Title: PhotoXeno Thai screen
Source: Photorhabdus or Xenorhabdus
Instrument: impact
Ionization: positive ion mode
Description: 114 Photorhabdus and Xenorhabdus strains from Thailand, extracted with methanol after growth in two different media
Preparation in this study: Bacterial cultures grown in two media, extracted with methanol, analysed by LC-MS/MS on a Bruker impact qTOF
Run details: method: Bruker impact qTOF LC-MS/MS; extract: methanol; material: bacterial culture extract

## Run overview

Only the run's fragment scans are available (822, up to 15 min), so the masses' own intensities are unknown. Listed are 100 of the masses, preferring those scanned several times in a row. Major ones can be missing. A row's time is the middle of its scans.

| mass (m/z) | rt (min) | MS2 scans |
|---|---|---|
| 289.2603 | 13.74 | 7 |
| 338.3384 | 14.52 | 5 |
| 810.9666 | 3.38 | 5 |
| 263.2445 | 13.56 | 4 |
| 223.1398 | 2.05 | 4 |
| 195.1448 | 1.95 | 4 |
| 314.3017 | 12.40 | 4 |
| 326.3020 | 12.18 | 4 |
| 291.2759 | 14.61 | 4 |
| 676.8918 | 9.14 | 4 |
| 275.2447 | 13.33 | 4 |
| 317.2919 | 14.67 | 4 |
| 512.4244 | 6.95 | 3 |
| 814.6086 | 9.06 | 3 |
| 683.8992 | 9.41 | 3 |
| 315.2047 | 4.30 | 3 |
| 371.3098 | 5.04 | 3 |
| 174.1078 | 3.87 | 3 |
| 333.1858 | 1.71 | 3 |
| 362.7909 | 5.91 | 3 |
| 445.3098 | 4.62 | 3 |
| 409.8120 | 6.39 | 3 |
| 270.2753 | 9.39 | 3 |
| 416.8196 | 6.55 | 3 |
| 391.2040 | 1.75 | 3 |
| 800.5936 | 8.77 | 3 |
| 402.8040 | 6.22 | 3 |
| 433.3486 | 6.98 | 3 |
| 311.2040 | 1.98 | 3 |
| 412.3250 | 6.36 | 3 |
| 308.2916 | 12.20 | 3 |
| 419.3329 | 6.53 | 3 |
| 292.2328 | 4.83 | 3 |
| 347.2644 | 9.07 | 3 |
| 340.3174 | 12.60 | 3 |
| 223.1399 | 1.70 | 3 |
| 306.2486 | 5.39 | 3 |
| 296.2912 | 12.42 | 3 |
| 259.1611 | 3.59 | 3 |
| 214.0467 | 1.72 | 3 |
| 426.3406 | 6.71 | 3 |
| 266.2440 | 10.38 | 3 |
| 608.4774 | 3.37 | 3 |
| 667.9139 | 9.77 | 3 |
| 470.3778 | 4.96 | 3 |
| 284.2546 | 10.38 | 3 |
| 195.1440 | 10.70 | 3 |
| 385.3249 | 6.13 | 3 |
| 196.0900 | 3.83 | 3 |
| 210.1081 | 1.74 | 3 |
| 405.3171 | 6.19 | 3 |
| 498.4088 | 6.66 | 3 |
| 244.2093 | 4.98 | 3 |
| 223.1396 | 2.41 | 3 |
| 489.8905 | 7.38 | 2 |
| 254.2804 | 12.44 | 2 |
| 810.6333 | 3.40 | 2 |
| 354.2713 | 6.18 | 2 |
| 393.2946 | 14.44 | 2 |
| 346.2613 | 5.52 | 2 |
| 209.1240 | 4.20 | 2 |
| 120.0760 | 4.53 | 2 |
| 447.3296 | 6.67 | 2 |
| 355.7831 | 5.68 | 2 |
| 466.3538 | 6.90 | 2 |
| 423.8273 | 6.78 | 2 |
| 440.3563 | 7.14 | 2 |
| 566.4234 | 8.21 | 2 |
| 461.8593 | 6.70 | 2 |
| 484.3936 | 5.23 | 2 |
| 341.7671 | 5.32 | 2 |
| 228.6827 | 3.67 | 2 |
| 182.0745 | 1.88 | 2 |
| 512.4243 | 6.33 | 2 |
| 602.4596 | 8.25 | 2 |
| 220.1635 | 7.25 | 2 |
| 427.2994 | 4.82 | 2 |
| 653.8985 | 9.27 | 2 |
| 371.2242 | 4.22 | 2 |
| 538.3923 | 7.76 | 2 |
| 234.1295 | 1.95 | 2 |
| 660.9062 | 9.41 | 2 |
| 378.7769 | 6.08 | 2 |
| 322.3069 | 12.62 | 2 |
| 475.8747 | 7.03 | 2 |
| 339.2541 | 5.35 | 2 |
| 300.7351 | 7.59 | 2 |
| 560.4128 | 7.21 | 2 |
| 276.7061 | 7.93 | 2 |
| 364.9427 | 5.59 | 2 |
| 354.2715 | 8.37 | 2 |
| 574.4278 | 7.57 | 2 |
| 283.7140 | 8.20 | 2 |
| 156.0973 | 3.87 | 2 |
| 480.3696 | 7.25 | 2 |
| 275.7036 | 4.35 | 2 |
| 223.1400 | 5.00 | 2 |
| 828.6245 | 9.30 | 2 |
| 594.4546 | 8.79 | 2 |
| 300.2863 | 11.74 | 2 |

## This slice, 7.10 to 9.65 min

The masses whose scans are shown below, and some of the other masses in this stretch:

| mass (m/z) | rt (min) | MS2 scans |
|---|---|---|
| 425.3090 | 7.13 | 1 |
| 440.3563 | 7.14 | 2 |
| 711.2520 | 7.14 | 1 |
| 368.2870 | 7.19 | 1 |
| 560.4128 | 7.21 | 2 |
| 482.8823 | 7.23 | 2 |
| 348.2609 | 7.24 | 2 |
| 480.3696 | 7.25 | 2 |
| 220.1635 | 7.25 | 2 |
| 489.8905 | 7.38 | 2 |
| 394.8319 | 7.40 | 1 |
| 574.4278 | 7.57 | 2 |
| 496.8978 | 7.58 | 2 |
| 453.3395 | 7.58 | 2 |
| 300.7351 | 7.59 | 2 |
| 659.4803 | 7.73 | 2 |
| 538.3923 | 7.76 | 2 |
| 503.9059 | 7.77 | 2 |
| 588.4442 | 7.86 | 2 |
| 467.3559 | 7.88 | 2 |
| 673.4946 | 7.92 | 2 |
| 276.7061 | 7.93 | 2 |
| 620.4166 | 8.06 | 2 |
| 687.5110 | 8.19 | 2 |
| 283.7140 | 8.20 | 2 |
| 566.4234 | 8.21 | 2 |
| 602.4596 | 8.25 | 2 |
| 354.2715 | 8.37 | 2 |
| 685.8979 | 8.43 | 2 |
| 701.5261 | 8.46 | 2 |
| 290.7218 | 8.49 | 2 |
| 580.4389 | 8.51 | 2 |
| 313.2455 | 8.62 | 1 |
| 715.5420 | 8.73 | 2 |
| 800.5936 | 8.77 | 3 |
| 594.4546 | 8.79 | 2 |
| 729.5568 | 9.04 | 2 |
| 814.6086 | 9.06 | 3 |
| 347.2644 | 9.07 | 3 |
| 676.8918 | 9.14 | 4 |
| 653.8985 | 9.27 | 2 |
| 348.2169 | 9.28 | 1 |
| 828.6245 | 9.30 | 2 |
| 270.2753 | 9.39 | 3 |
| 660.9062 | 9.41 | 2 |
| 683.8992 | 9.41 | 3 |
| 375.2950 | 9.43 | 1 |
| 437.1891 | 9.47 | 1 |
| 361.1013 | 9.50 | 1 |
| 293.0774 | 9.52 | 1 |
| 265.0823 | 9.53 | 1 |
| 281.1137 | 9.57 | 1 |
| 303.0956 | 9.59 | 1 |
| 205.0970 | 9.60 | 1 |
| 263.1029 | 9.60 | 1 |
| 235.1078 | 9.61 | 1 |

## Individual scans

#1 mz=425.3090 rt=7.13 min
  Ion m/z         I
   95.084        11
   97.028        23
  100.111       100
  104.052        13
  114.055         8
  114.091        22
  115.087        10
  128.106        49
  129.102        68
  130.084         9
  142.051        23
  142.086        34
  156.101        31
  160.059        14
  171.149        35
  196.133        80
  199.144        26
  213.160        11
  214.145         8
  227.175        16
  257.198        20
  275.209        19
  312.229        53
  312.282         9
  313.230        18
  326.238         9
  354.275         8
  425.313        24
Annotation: Small ions: 115.087 C5H11N2O+, 100.111 C6H14N+.

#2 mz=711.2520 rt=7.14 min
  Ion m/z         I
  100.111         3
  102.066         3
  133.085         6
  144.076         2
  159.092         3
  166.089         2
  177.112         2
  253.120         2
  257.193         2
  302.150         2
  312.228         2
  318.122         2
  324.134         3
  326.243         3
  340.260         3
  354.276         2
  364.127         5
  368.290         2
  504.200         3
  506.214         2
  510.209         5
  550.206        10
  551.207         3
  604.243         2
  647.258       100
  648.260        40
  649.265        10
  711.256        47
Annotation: Candidate ion formulas, none certain: C27H43N4O18+ 0.12.

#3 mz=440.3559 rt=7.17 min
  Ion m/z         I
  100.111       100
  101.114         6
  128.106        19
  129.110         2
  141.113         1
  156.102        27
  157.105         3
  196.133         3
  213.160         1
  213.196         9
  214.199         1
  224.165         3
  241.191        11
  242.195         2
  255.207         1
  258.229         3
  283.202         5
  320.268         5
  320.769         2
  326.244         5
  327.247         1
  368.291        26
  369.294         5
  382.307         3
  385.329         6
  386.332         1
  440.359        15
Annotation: Small ions: 100.111 C6H14N+.

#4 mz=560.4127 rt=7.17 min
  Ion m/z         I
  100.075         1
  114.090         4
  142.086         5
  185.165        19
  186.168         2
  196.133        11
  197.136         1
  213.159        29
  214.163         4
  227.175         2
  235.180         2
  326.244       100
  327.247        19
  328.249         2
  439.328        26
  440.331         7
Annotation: [M+H]+ of C31H53N5O4; a weak lead is CNC(C(=O)NC(C(=O)N(C)C(C(=O)N(C)C(C(=O)NCCc1ccccc1)C(C)C)C(C)C)C(C)C)C(C)C or something close to it. Estimated probability 0.55. Class: Carboxylic acids and derivatives.
Fragment ions:
- 213.159: C11H21N2O2+
- 196.133: C11H18NO2+
- 185.165: C10H21N2O+
- 142.086: C7H12NO2+

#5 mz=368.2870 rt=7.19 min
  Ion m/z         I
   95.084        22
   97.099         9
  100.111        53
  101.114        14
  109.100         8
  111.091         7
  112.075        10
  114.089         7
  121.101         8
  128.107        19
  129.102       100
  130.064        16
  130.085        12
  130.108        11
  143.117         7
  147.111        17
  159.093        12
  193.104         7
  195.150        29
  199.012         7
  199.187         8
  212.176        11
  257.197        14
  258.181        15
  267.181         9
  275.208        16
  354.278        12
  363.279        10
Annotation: Candidate ion formulas, none certain: C20H38N3O3+ 0.20. Small ions: 121.101 C9H13+, 100.111 C6H14N+, 97.099 C7H13+.

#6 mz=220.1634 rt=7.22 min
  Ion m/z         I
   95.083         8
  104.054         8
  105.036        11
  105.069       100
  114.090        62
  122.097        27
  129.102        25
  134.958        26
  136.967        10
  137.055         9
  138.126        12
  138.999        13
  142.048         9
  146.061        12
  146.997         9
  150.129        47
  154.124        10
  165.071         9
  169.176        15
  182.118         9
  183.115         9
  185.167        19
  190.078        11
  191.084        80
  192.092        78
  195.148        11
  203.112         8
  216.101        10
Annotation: Precursor loses C3H9NO2 to 129.102.

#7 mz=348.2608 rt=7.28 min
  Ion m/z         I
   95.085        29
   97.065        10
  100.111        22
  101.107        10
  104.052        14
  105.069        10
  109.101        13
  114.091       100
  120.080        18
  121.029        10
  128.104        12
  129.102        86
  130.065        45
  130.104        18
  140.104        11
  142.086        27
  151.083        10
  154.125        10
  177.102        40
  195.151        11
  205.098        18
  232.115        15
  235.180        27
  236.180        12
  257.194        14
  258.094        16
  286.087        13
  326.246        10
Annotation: Candidate ion formulas, none certain: C20H34N3O2+ 0.12. Small ions: 101.107 C5H13N2+, 100.111 C6H14N+.

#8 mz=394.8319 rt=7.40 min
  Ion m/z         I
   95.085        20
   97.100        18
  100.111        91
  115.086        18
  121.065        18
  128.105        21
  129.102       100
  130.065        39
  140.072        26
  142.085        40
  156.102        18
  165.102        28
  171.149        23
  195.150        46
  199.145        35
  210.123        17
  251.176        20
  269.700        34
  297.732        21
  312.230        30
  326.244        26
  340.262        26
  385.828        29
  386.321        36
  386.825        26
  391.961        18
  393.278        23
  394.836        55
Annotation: Small ions: 115.086 C5H11N2O+, 100.111 C6H14N+, 97.100 C7H13+.

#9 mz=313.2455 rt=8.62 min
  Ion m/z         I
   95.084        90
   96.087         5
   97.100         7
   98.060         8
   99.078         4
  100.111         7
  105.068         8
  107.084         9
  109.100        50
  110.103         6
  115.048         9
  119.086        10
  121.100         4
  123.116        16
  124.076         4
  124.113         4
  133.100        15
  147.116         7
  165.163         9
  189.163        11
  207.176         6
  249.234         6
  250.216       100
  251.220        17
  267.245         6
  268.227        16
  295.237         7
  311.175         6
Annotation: Best ion formula, uncertain: C17H33N2O3+. Estimated probability 0.72.
Fragment ions:
- 295.237: C17H31N2O2+ (H2O lost)
- 268.227: C16H30NO2+ (CH3NO lost)
- 250.216: C16H28NO+ (CH5NO2 lost)
- 249.234: C16H29N2+ (CH2O2 + H2O lost)
- 189.163: C14H21+
- 165.163: C12H21+ (C5H12N2O3 lost)
- 147.116: C11H15+
- 133.100: C10H13+
- 124.113: C8H14N+ (C9H19NO3 lost)
- 124.076: C7H10NO+ (C10H23NO2 lost)
- 123.116: C9H15+ (C8H18N2O3 lost)
- 121.100: C9H13+ (C8H20N2O3 lost)
- 119.086: C9H11+
- 115.048: C4H7N2O2+ (C13H26O lost)
- 109.100: C8H13+
- 107.084: C8H11+
- 105.068: C8H9+
- 100.111: C6H14N+
- 98.060: C5H8NO+
- 97.100: C7H13+
- 95.084: C7H11+

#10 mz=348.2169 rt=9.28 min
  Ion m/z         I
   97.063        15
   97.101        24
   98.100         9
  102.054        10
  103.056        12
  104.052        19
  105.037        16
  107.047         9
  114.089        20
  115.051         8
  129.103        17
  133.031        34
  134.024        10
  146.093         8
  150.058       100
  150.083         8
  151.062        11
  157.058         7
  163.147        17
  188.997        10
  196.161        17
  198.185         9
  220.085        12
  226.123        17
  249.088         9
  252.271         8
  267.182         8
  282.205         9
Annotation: C17H34NO4S+; most likely C17H33NO4S as [M+H]+. No structure assigned. Estimated probability 0.78.
Fragment ions:
- 282.205: C16H28NO3+
- 198.185: C12H24NO+ (C5H10O3S lost)
- 163.147: C12H19+
- 150.058: C5H12NO2S+ (C12H22O2 lost)
- 133.031: C5H9O2S+
- 114.089: C6H12NO+
- 107.047: C7H7O+
- 105.037: C4H9OS+
- 104.052: C4H10NS+
- 103.056: C5H11S+
- 102.054: C4H8NO2+
- 97.101: C7H13+
- 97.063: C6H9O+

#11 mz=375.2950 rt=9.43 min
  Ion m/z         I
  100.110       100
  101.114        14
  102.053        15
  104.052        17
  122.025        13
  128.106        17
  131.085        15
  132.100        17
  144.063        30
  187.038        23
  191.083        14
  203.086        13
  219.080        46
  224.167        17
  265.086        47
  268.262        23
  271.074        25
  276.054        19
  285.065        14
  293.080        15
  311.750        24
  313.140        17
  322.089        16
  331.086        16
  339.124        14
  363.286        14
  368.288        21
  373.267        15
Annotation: Small ions: 102.053 C4H8NO2+, 100.110 C6H14N+.

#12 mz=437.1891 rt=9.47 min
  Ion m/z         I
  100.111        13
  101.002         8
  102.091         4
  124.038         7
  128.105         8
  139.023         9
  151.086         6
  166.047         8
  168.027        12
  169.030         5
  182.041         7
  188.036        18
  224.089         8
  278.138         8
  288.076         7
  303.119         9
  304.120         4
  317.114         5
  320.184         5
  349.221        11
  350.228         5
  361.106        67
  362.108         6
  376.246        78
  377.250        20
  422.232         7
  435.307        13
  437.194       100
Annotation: Best ion formula, uncertain: C24H30NaO6+. A better scan would help confirm this. Some main peaks are unassigned, so the spectrum may be mixed.

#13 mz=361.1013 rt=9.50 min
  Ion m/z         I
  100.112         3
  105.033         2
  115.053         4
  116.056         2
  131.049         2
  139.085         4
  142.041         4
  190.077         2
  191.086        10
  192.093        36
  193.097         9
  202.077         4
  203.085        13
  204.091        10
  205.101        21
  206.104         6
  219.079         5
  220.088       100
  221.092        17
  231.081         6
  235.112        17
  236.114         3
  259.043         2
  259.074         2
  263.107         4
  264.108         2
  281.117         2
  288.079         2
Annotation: C20H18NaO5+; most likely C20H18O5 as [M+Na]+. No structure assigned. Another ion of the same compound would help confirm this. Estimated probability 0.86.
Fragment ions:
- 235.112: C17H15O+ (C3H3NaO4 lost)
- 231.081: C17H11O+ (C3H7NaO4 lost)
- 205.101: C16H13+ (C4H5NaO5 lost)
- 203.085: C16H11+ (C4H7NaO5 lost)
- 191.086: C15H11+ (C5H7NaO5 lost)
- 115.053: C9H7+

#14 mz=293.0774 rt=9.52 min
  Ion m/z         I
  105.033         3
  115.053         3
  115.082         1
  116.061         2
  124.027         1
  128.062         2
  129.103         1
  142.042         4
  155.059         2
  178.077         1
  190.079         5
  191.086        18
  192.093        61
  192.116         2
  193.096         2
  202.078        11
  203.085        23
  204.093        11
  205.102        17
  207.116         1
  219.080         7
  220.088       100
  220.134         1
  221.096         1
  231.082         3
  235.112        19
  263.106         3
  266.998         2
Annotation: C18H13O4+; most likely C18H12O4 as [M+H]+. No structure assigned. A better scan would help confirm this. Estimated probability 0.76.
Fragment ions:
- 219.080: C16H11O+ (C2H2O3 lost)
- 205.102: C16H13+ (C2O4 lost)
- 203.085: C16H11+ (C2H2O4 lost)
- 191.086: C15H11+ (C3H2O4 lost)
Ranked candidates for C18H12O4 [M+H]+:
- O=C1OC(=O)C2C1C1OC2(c2ccccc2)c2ccccc21 0.12
- Ralfuranone I, O=C(O)C1=C(c2ccccc2)C(=Cc2ccccc2)C(=O)O1 0.10
- 3,6-diphenylcyclohexane-1,2,4,5-tetrone, O=C1C(=O)C(c2ccccc2)C(=O)C(=O)C1c1ccccc1 0.03
- something else 0.75

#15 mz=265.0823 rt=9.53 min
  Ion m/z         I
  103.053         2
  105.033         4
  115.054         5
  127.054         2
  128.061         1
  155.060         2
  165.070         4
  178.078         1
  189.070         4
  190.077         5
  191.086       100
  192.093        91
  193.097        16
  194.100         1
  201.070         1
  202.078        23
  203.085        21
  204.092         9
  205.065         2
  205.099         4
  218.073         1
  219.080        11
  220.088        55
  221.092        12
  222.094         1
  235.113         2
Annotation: C17H13O3+; most likely C17H12O3 as [M+H]+. No structure assigned. Estimated probability 0.84.
Fragment ions:
- 219.080: C16H11O+ (CH2O2 lost)
- 203.085: C16H11+ (CH2O3 lost)
- 191.086: C15H11+ (C2H2O3 lost)
- 165.070: C13H9+ (C4H4O3 lost)
- 115.054: C9H7+ (C8H6O3 lost)
Ranked candidates:
- Ralfuranone J, O=C1OC(O)C(c2ccccc2)=C1C(O)c1ccccc1 as [M+H-H2O]+ 0.05
- O=C1OC(=O)C(c2ccccc2)=C1Cc1ccccc1 as [M+H]+ 0.04
- 4,5-diphenylfuran-3-carboxylic acid, O=C(O)c1coc(-c2ccccc2)c1-c1ccccc1 as [M+H]+ 0.03
- something else 0.88

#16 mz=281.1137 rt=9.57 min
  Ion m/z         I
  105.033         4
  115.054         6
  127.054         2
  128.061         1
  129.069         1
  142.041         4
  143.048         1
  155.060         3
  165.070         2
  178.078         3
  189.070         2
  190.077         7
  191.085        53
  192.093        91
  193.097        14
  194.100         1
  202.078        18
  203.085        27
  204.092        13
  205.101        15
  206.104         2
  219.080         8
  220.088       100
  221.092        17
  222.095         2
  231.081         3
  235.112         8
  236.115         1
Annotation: [M+H]+ of C18H16O3, probably xenofuranone, COC1=C(c2ccccc2)C(Cc2ccccc2)OC1=O. Estimated probability 0.75. Class: Dihydrofurans. A better scan would help confirm this.
Fragment ions:
- 235.112: C17H15O+ (CH2O2 lost)
- 219.080: C16H11O+ (C2H6O2 lost)
- 205.101: C16H13+ (C2H4O3 lost)
- 203.085: C16H11+ (C2H6O3 lost)
- 191.085: C15H11+ (C3H6O3 lost)
- 115.054: C9H7+ (C9H10O3 lost)
- 105.033: C7H5O+ (C11H12O2 lost)
Ranked candidates for C18H16O3 [M+H]+:
- xenofuranone, COC1=C(c2ccccc2)C(Cc2ccccc2)OC1=O 0.75
- 2-methoxy-5,5-diphenylpenta-2,4-dienoic acid, COC(=CC=C(c1ccccc1)c1ccccc1)C(=O)O 0.03
- something else 0.22

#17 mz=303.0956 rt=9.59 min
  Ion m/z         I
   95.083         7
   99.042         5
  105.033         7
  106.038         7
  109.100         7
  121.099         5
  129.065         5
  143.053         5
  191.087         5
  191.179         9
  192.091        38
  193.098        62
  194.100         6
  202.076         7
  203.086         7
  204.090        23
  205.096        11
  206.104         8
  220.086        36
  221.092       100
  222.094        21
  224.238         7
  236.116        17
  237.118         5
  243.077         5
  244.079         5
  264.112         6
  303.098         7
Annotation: Comes out with scan 16, and together they fit one molecule, C18H16O3, as [M+H]+ there and [M+Na]+ here. That would make the ion C18H16NaO3+.
Fragment ions:
- 303.098: C18H16NaO3+ precursor
- 243.077: C16H12NaO+ (C2H4O2 lost)
- 221.092: C14H14NaO+ (C4H2O2 lost)
- 203.086: C16H11+ (C2H5NaO3 lost)
- 105.033: C7H5O+ (C11H11NaO2 lost)

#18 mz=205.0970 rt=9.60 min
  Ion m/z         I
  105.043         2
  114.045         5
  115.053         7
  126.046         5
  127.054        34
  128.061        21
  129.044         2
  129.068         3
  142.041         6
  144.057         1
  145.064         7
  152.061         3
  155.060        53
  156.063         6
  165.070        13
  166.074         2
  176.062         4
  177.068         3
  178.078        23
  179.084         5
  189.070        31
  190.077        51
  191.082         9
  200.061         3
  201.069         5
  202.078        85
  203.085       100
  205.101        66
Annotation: Best ion formula, uncertain: C16H13+.

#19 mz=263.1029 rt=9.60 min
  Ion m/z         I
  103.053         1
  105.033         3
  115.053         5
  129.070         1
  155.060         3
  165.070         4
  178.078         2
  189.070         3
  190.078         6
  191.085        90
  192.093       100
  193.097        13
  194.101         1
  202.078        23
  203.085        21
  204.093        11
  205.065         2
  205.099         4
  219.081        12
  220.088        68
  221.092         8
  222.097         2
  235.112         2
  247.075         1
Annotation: Appears at about the same time as scan 16, and together they fit one molecule, C18H16O3, as [M+H]+ there and [M+H-H2O]+ here. Without that clue: Candidate ion formulas, none certain: C18H15O2+ 0.28; C16H16NaO2+ 0.10.

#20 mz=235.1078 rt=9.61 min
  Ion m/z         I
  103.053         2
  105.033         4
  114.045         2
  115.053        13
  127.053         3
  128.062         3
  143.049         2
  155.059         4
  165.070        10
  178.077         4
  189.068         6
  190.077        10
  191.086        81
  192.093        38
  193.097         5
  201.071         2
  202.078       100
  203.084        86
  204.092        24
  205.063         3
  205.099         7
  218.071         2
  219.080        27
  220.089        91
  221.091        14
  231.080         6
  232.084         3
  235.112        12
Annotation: Ion formula C17H15O+; adduct and structure open. A better scan would help confirm this. Estimated probability 0.98.
Fragment ions:
- 235.112: C17H15O+ precursor
- 219.080: C16H11O+ (CH4 lost)
- 205.099: C16H13+ (CH2O lost)
- 203.084: C16H11+ (CH4O lost)
- 191.086: C15H11+ (C2H4O lost)
- 189.068: C15H9+ (C2H6O lost)
- 165.070: C13H9+ (C4H6O lost)
- 115.053: C9H7+ (C8H8O lost)
- 105.033: C7H5O+ (C10H10 lost)

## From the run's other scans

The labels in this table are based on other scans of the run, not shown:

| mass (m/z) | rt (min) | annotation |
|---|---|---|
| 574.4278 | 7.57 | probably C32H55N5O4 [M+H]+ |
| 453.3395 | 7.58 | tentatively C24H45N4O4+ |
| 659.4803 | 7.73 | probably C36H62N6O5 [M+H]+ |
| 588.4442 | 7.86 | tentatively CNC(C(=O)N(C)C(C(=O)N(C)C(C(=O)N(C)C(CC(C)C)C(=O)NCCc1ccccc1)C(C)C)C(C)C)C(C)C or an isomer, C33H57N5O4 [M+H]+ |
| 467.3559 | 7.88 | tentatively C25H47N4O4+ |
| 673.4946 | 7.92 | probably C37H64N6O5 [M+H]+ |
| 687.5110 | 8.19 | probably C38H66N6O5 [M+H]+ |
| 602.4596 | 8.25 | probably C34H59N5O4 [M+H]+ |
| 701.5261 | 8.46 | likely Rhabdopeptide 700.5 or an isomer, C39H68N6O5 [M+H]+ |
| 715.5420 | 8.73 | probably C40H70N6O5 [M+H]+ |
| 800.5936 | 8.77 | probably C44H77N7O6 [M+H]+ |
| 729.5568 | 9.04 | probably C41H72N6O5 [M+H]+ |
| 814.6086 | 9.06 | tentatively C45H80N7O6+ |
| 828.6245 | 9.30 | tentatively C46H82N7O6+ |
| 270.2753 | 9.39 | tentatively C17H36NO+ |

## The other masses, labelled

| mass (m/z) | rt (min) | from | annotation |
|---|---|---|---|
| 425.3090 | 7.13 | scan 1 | unknown |
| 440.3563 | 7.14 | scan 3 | unknown |
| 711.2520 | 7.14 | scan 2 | unknown |
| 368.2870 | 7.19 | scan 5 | unknown |
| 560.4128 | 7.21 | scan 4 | tentatively CNC(C(=O)NC(C(=O)N(C)C(C(=O)N(C)C(C(=O)NCCc1ccccc1)C(C)C)C(C)C)C(C)C)C(C)C or an isomer, C31H53N5O4 [M+H]+ |
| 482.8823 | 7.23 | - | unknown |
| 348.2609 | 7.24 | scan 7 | unknown |
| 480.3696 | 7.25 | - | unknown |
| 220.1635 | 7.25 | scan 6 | unknown |
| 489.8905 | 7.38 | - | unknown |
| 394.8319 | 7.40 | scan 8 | unknown |
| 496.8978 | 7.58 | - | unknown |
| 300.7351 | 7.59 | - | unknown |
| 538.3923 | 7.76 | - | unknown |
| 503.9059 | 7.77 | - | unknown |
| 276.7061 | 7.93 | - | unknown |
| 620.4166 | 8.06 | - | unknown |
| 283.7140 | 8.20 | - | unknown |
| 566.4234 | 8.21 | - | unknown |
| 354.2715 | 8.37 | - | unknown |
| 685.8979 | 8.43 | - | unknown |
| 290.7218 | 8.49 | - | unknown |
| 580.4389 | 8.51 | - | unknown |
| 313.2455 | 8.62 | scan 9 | tentatively C17H33N2O3+ |
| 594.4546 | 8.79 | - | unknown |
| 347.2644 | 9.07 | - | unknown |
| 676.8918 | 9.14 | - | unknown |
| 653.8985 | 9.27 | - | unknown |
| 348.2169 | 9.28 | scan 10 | probably C17H33NO4S [M+H]+ |
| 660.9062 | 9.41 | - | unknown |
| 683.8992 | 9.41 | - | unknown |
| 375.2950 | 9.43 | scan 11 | unknown |
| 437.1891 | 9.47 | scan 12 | tentatively C24H30NaO6+ (the spectrum may be mixed) |
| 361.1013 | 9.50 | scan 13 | probably C20H18O5 [M+Na]+ |
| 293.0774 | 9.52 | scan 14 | probably C18H12O4 [M+H]+ |
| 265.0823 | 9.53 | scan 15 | probably C17H12O3 [M+H]+ |
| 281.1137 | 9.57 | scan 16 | likely xenofuranone, C18H16O3 [M+H]+ |
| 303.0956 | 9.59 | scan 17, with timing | probably [M+Na]+ of the molecule that gives 281.1137 (likely xenofuranone) |
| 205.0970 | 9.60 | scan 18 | tentatively C16H13+ |
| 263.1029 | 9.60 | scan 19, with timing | probably [M+H-H2O]+ of the molecule that gives 281.1137 (likely xenofuranone) |
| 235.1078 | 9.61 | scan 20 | probably C17H15O+ |

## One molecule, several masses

- At 9.57 min, 3 masses probably come from one molecule, likely xenofuranone (C18H16O3): 281.1137 [M+H]+, 303.0956 [M+Na]+ and 263.1029 [M+H-H2O]+.